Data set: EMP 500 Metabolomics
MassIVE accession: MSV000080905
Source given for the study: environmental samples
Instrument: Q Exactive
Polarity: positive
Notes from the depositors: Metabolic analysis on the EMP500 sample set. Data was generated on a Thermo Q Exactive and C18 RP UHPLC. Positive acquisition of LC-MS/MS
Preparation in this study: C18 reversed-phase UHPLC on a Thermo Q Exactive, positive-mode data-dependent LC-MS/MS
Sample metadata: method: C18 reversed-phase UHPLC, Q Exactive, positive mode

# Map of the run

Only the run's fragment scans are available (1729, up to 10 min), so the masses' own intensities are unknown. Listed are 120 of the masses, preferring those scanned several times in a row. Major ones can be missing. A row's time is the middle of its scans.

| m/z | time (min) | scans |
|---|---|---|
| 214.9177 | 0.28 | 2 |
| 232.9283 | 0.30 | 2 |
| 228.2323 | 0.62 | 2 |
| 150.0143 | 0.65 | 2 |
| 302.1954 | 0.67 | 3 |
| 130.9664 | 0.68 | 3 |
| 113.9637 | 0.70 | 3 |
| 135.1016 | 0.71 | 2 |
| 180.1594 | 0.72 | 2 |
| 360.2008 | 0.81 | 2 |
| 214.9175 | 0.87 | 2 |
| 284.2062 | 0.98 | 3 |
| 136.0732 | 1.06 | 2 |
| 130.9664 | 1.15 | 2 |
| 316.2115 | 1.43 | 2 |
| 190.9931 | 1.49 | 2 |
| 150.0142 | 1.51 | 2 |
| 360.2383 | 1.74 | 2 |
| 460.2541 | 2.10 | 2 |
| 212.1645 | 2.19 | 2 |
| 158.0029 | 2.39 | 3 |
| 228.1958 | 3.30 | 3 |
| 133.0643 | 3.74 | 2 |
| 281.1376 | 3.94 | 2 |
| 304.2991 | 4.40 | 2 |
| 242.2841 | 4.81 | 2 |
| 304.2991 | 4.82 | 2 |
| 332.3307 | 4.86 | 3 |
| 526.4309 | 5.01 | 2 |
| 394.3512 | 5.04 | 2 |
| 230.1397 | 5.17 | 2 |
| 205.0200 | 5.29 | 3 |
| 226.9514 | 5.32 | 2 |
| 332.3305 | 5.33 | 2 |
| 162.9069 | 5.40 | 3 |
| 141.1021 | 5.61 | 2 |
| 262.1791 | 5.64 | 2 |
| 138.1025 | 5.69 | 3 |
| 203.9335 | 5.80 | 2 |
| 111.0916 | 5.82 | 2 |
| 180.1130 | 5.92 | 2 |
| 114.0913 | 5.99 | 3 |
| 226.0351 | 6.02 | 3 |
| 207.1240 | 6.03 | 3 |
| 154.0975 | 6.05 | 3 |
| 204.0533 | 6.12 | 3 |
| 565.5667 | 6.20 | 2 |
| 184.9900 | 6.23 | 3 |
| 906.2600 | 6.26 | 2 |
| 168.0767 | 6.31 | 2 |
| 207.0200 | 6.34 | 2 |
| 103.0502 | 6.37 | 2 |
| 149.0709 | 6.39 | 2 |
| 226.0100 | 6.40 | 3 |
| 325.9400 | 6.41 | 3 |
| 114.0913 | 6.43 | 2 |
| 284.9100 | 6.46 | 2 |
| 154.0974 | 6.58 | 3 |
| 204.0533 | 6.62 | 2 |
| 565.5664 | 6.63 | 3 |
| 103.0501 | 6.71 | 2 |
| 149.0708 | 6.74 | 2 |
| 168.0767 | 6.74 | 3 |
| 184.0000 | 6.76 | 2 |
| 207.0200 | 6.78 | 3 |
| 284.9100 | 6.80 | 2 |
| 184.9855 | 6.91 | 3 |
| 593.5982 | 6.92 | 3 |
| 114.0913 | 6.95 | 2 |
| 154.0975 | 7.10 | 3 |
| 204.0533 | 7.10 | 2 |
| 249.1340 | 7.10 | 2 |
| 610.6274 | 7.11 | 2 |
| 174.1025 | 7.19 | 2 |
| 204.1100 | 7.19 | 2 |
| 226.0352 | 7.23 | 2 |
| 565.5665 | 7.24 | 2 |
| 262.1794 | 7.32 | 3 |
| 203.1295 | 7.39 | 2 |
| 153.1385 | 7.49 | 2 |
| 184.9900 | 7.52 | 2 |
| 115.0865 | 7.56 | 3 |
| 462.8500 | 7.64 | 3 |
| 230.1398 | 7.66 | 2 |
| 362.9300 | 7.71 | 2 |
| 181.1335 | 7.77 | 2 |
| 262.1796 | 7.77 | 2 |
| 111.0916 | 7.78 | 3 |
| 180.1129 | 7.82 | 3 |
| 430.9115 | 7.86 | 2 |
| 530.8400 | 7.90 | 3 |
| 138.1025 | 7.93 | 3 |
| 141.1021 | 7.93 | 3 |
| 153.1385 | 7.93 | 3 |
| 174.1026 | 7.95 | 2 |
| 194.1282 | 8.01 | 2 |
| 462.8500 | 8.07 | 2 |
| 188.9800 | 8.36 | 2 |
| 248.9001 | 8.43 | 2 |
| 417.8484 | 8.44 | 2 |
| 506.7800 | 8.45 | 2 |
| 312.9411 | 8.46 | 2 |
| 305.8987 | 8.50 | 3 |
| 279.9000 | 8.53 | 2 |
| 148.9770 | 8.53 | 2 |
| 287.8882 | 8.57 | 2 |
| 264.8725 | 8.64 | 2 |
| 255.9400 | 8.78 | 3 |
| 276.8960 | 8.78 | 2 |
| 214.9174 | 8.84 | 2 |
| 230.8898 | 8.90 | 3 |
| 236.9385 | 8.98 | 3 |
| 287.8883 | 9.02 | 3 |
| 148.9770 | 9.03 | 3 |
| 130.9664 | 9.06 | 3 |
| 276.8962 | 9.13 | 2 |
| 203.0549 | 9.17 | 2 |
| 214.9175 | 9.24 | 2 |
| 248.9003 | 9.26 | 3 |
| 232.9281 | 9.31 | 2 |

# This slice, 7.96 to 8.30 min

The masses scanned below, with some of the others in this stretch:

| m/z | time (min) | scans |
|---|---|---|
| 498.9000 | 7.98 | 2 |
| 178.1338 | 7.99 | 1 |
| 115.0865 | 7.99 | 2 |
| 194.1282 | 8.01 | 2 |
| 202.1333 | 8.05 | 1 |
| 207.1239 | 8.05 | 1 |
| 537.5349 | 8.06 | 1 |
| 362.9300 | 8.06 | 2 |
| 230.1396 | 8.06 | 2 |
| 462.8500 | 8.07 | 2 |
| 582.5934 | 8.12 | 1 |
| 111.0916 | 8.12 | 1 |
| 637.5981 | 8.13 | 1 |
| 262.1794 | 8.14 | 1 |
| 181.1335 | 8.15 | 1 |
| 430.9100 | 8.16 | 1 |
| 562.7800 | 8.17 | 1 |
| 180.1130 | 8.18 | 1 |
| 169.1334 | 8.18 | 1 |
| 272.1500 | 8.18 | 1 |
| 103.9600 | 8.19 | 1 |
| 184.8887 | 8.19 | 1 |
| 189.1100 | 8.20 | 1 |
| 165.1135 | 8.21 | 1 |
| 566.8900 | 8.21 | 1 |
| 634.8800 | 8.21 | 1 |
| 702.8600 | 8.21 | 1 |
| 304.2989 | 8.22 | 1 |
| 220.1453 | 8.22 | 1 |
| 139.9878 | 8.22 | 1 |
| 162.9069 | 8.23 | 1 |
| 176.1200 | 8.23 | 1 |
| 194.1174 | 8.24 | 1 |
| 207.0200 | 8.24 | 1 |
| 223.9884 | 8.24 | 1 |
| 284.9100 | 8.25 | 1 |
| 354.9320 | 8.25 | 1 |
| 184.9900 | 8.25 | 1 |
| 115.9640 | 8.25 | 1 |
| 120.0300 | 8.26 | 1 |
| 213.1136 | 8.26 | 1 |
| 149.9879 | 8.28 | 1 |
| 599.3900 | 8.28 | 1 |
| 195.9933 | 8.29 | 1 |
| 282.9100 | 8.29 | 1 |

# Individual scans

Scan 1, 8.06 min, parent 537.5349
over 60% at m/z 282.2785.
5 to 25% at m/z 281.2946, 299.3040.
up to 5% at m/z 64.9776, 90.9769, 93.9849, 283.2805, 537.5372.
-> [M+H]+ of C34H68N2O2; a weak lead is N-[2-(hexadecanoylamino)ethyl]hexadecanamide, CCCCCCCCCCCCCCCC(=O)NCCNC(=O)CCCCCCCCCCCCCCC or something close to it. Likely class: Fatty Acyls.
Fragment ions: m/z 537.5372 precursor; m/z 299.3040 C18H39N2O+; m/z 282.2785 C18H36NO+; m/z 281.2946 C18H37N2+

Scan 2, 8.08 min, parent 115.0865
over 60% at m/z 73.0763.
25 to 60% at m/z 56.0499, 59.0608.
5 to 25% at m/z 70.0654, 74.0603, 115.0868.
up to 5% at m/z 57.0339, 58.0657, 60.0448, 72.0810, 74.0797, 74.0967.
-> C5H11N2O+; most likely C5H10N2O as [M+H]+. No structure assigned.
Structure candidates for C5H10N2O [M+H]+, most likely first: N-(1-aminopropylidene)acetamide, CCC(N)=NC(C)=O, p=10%; N-ethanimidoyl-N-methylacetamide, CC(=N)N(C)C(C)=O, p=5%; none of these, p=85%
Fragment ions: m/z 115.0868 precursor; m/z 74.0603 C3H8NO+ (C2H3N lost); m/z 73.0763 C3H9N2+ (C2H2O lost); m/z 70.0654 C4H8N+ (CH3NO lost); m/z 59.0608 C2H7N2+ (C3H4O lost); m/z 56.0499 C3H6N+ (C2H5NO lost)

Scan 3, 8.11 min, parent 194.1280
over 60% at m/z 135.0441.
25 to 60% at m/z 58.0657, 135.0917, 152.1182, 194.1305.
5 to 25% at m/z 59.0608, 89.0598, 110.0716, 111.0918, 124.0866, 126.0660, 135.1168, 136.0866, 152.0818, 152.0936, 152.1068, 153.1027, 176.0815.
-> C10H16N3O+; most likely C10H15N3O as [M+H]+. No structure assigned. A better scan would help confirm this.
Fragment ions: m/z 194.1305 precursor; m/z 153.1027 C8H13N2O+ (C2H3N lost); m/z 152.1182 C8H14N3+ (C2H2O lost); m/z 152.1068 C9H14NO+ (CH2N2 lost); m/z 152.0818 C7H10N3O+ (C3H6 lost); m/z 136.0866 C7H10N3+ (C3H6O lost); m/z 135.0917 C8H11N2+ (C2H5NO lost); m/z 126.0660 C5H8N3O+ (C5H8 lost); m/z 124.0866 C6H10N3+ (C4H6O lost); m/z 111.0918 C6H11N2+ (C4H5NO lost); m/z 110.0716 C5H8N3+ (C5H8O lost); m/z 59.0608 C2H7N2+; m/z 58.0657 C3H8N+

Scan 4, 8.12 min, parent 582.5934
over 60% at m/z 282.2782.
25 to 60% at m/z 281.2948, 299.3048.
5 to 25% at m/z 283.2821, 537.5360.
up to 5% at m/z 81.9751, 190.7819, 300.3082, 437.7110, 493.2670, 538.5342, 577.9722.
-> [M+NH4]+ of C36H72N2O2; a weak lead is N-[2-(hexadecanoylamino)ethyl]octadecanamide, CCCCCCCCCCCCCCCCCC(=O)NCCNC(=O)CCCCCCCCCCCCCCC or something close to it.
Structure candidates for C36H72N2O2 [M+NH4]+, most likely first: N-[2-(hexadecanoylamino)ethyl]octadecanamide, CCCCCCCCCCCCCCCCCC(=O)NCCNC(=O)CCCCCCCCCCCCCCC, p=41%; none of these, p=59%
Fragment ions: m/z 537.5360 C34H69N2O2+ (C2H7N lost); m/z 299.3048 C18H39N2O+; m/z 282.2782 C18H36NO+; m/z 281.2948 C18H37N2+

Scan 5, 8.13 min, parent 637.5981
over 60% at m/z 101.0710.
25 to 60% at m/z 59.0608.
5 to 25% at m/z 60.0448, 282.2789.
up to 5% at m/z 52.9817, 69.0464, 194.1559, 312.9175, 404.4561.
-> By mass alone: 101.0710 C4H9N2O+, 60.0448 C2H6NO+, 59.0608 C2H7N2+.

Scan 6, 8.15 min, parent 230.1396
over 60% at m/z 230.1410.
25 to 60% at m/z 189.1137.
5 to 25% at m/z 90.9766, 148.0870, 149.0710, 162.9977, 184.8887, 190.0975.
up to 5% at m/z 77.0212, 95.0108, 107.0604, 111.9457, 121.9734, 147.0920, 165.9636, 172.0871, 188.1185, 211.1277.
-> Ion formula probably C12H16N5+.

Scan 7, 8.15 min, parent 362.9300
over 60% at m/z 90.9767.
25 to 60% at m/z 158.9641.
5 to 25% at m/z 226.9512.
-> Likely salt cluster ion.

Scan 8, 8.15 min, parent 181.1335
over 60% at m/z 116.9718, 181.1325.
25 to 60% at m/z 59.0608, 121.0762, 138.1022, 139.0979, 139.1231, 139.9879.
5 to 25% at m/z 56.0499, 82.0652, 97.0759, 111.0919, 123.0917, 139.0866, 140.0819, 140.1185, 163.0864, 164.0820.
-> Ion formula probably C10H17N2O+. This spectrum alone may not be enough to confirm it.

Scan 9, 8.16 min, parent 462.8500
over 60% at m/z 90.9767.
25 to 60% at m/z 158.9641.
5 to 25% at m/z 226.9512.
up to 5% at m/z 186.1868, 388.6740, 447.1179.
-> Probably not a sample metabolite as such: salt cluster ion, C4H8O10Cl2Na6K+.

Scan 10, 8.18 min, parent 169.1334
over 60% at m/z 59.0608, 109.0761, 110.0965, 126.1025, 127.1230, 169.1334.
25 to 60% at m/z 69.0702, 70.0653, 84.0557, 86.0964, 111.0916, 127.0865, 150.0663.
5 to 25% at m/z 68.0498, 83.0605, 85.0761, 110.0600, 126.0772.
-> C9H17N2O+; most likely C9H16N2O as [M+H]+. No structure assigned.
Fragment ions: m/z 169.1334 precursor; m/z 127.1230 C7H15N2+ (C2H2O lost); m/z 127.0865 C6H11N2O+ (C3H6 lost); m/z 111.0916 C6H11N2+ (C3H6O lost); m/z 110.0965 C7H12N+ (C2H5NO lost); m/z 110.0600 C6H8NO+ (C3H9N lost); m/z 109.0761 C6H9N2+ (C3H8O lost); m/z 86.0964 C5H12N+ (C4H5NO lost); m/z 85.0761 C4H9N2+ (C5H8O lost); m/z 83.0605 C4H7N2+ (C5H10O lost); m/z 70.0653 C4H8N+ (C5H9NO lost); m/z 69.0702 C5H9+; m/z 68.0498 C4H6N+; m/z 59.0608 C2H7N2+

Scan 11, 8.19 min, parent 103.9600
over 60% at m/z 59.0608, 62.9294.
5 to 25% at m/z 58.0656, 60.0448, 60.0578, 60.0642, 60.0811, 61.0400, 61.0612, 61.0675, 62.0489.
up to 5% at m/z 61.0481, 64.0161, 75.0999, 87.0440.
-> Unassigned.

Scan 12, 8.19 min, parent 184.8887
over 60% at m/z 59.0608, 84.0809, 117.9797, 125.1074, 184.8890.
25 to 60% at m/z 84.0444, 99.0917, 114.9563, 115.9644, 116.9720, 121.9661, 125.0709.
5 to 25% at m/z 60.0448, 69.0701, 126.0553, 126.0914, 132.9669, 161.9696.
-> Likely inorganic or metal-containing ion. A better scan would help confirm this.

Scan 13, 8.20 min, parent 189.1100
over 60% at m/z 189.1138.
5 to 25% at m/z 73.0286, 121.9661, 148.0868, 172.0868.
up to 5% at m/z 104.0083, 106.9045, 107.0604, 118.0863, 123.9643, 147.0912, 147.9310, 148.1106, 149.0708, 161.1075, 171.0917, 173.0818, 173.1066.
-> By mass alone: 118.0863 C5H12NO2+, 107.0604 C6H7N2+.

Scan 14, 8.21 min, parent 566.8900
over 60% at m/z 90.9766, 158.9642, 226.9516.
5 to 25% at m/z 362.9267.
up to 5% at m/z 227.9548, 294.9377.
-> Likely salt cluster ion.

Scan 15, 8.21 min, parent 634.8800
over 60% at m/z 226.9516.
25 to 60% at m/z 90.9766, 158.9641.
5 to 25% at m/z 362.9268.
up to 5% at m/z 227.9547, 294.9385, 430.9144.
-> Likely salt cluster ion.

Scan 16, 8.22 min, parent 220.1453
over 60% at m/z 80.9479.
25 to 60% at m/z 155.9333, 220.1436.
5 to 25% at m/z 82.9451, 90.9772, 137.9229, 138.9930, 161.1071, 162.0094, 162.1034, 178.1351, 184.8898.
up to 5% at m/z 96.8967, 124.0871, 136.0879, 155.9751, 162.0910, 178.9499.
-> Losses from the precursor: C2H2O to 178.1351. By mass alone: 161.1071 C10H13N2+.

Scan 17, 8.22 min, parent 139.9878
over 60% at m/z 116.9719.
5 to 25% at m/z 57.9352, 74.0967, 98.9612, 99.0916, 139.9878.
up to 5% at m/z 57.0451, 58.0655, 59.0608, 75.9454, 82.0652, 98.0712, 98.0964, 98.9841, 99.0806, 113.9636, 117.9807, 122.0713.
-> Probably not a sample metabolite as such: nickel adduct ion, NiC4H6N2+.

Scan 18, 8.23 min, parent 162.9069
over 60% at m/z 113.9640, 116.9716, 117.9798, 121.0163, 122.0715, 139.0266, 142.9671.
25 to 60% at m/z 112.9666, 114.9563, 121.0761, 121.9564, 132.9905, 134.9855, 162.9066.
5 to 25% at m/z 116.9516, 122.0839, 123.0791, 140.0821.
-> Likely inorganic or metal-containing ion. A better scan would help confirm this.

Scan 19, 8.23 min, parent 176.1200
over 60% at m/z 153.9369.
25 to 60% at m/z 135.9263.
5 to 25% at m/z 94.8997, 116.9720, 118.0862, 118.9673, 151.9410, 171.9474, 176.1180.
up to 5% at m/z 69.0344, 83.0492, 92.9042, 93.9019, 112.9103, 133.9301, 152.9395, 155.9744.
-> Likely inorganic or metal-containing ion.

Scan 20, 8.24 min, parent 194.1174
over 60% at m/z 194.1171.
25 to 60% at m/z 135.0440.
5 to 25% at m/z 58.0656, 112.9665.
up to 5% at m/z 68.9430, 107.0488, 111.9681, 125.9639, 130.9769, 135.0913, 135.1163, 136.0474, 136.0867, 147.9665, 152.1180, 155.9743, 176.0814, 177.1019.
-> C11H16NO2+; most likely C11H15NO2 as [M+H]+. No structure assigned. A better scan would help confirm this.
Structure candidates for C11H15NO2 [M+H]+, most likely first: Butyl 4-aminobenzoate, CCCCOC(=O)c1ccc(N)cc1, p=9%; 1,3-Benzodioxolylbutanamine, CCC(N)Cc1ccc2c(c1)OCO2, p=3%; none of these, p=88%
Fragment ions: m/z 194.1171 precursor; m/z 135.0440 C8H7O2+ (C3H9N lost); m/z 107.0488 C7H7O+ (C4H9NO lost); m/z 58.0656 C3H8N+

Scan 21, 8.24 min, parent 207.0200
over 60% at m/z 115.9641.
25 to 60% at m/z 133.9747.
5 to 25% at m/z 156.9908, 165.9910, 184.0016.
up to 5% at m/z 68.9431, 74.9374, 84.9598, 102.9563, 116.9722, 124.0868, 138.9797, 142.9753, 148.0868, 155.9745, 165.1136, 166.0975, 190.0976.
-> Likely inorganic or metal-containing ion. A better scan would help confirm this.

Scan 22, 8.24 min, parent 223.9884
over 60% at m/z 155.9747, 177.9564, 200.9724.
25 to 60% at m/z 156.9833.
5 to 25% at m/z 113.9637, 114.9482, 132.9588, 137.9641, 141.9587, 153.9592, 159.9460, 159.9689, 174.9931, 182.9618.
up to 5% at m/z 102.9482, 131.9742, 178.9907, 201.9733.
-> Likely inorganic or metal-containing ion.

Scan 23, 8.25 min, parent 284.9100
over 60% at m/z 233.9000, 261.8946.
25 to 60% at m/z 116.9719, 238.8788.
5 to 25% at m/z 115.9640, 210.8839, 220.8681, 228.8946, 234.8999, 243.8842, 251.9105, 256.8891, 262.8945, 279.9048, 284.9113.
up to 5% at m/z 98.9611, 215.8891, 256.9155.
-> Likely inorganic or metal-containing ion.

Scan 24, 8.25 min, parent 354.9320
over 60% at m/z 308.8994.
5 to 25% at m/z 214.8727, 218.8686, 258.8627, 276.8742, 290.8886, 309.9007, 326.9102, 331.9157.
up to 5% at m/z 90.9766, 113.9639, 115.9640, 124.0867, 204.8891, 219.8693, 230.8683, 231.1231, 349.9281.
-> Likely inorganic or metal-containing ion.

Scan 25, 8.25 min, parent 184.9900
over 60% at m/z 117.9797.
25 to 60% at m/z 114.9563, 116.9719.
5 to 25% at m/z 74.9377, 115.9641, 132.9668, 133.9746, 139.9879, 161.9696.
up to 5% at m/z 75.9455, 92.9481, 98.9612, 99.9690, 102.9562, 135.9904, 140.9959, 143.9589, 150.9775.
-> Likely inorganic or metal-containing ion.

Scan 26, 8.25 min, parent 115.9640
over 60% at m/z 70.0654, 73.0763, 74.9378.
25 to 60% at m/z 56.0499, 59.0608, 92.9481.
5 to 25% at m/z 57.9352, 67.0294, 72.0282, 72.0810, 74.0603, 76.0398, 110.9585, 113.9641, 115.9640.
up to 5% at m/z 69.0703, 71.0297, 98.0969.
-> Probably not a sample metabolite as such: nickel adduct ion, NiC2H4NO+. A better scan would help confirm this.

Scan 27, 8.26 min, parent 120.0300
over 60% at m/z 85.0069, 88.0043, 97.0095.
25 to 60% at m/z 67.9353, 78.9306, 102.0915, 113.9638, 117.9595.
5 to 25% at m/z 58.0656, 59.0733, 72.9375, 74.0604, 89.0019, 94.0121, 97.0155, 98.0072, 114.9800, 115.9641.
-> Losses from the precursor: CH4O to 88.0043.

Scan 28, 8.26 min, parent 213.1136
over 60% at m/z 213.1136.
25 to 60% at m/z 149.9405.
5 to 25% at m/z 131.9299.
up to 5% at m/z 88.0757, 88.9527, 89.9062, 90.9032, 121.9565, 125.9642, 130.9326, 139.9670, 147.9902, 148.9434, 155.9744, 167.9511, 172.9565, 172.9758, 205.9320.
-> Likely inorganic or metal-containing ion.

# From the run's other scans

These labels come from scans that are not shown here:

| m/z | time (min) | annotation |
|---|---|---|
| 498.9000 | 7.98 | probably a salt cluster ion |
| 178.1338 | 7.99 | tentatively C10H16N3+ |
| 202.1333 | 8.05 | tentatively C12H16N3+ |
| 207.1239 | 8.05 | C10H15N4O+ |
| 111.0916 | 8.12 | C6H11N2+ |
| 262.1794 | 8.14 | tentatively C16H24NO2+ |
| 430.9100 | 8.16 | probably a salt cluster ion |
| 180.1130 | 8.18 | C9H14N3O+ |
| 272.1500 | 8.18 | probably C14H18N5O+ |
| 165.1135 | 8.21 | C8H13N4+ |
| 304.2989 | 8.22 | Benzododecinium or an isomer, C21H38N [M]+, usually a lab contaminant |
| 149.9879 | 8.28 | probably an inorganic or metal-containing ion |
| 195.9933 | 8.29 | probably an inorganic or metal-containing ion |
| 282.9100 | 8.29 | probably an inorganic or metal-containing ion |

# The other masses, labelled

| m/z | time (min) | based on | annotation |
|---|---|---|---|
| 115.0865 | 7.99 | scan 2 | probably C5H10N2O [M+H]+ |
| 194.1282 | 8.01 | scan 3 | probably C10H15N3O [M+H]+ |
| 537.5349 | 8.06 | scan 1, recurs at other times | tentatively N-[2-(hexadecanoylamino)ethyl]hexadecanamide or an isomer, C34H68N2O2 [M+H]+, usually a lab contaminant (perhaps background, or a peak's tail) |
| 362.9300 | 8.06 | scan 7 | probably a salt cluster ion |
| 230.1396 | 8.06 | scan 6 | tentatively C12H16N5+ |
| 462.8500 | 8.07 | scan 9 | probably a salt cluster ion |
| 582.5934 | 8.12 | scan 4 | tentatively N-[2-(hexadecanoylamino)ethyl]octadecanamide or an isomer, C36H72N2O2 [M+NH4]+, usually a lab contaminant |
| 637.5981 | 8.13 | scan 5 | no label |
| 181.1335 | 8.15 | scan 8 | tentatively C10H17N2O+ |
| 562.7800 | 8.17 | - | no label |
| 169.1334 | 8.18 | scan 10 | probably C9H16N2O [M+H]+ |
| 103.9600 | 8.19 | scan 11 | no label |
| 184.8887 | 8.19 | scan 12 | probably an inorganic or metal-containing ion |
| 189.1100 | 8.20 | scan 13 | no label |
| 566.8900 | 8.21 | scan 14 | probably a salt cluster ion |
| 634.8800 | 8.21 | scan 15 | probably a salt cluster ion |
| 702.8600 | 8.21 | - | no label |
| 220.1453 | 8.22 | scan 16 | no label |
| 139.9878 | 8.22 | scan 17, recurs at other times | probably a nickel adduct ion (perhaps background, or a peak's tail) |
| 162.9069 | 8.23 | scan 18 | probably an inorganic or metal-containing ion |
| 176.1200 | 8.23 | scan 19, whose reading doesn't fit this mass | no label |
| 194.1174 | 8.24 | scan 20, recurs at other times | probably C11H15NO2 [M+H]+ (perhaps background, or a peak's tail) |
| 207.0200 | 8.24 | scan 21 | probably an inorganic or metal-containing ion |
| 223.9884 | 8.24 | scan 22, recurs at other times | probably an inorganic or metal-containing ion (perhaps background, or a peak's tail) |
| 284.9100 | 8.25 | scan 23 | probably an inorganic or metal-containing ion |
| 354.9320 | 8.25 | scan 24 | probably an inorganic or metal-containing ion |
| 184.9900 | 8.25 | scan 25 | probably an inorganic or metal-containing ion |
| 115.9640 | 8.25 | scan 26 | probably a nickel adduct ion |
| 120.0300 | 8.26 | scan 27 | no label |
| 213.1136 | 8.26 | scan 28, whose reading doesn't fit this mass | no label |
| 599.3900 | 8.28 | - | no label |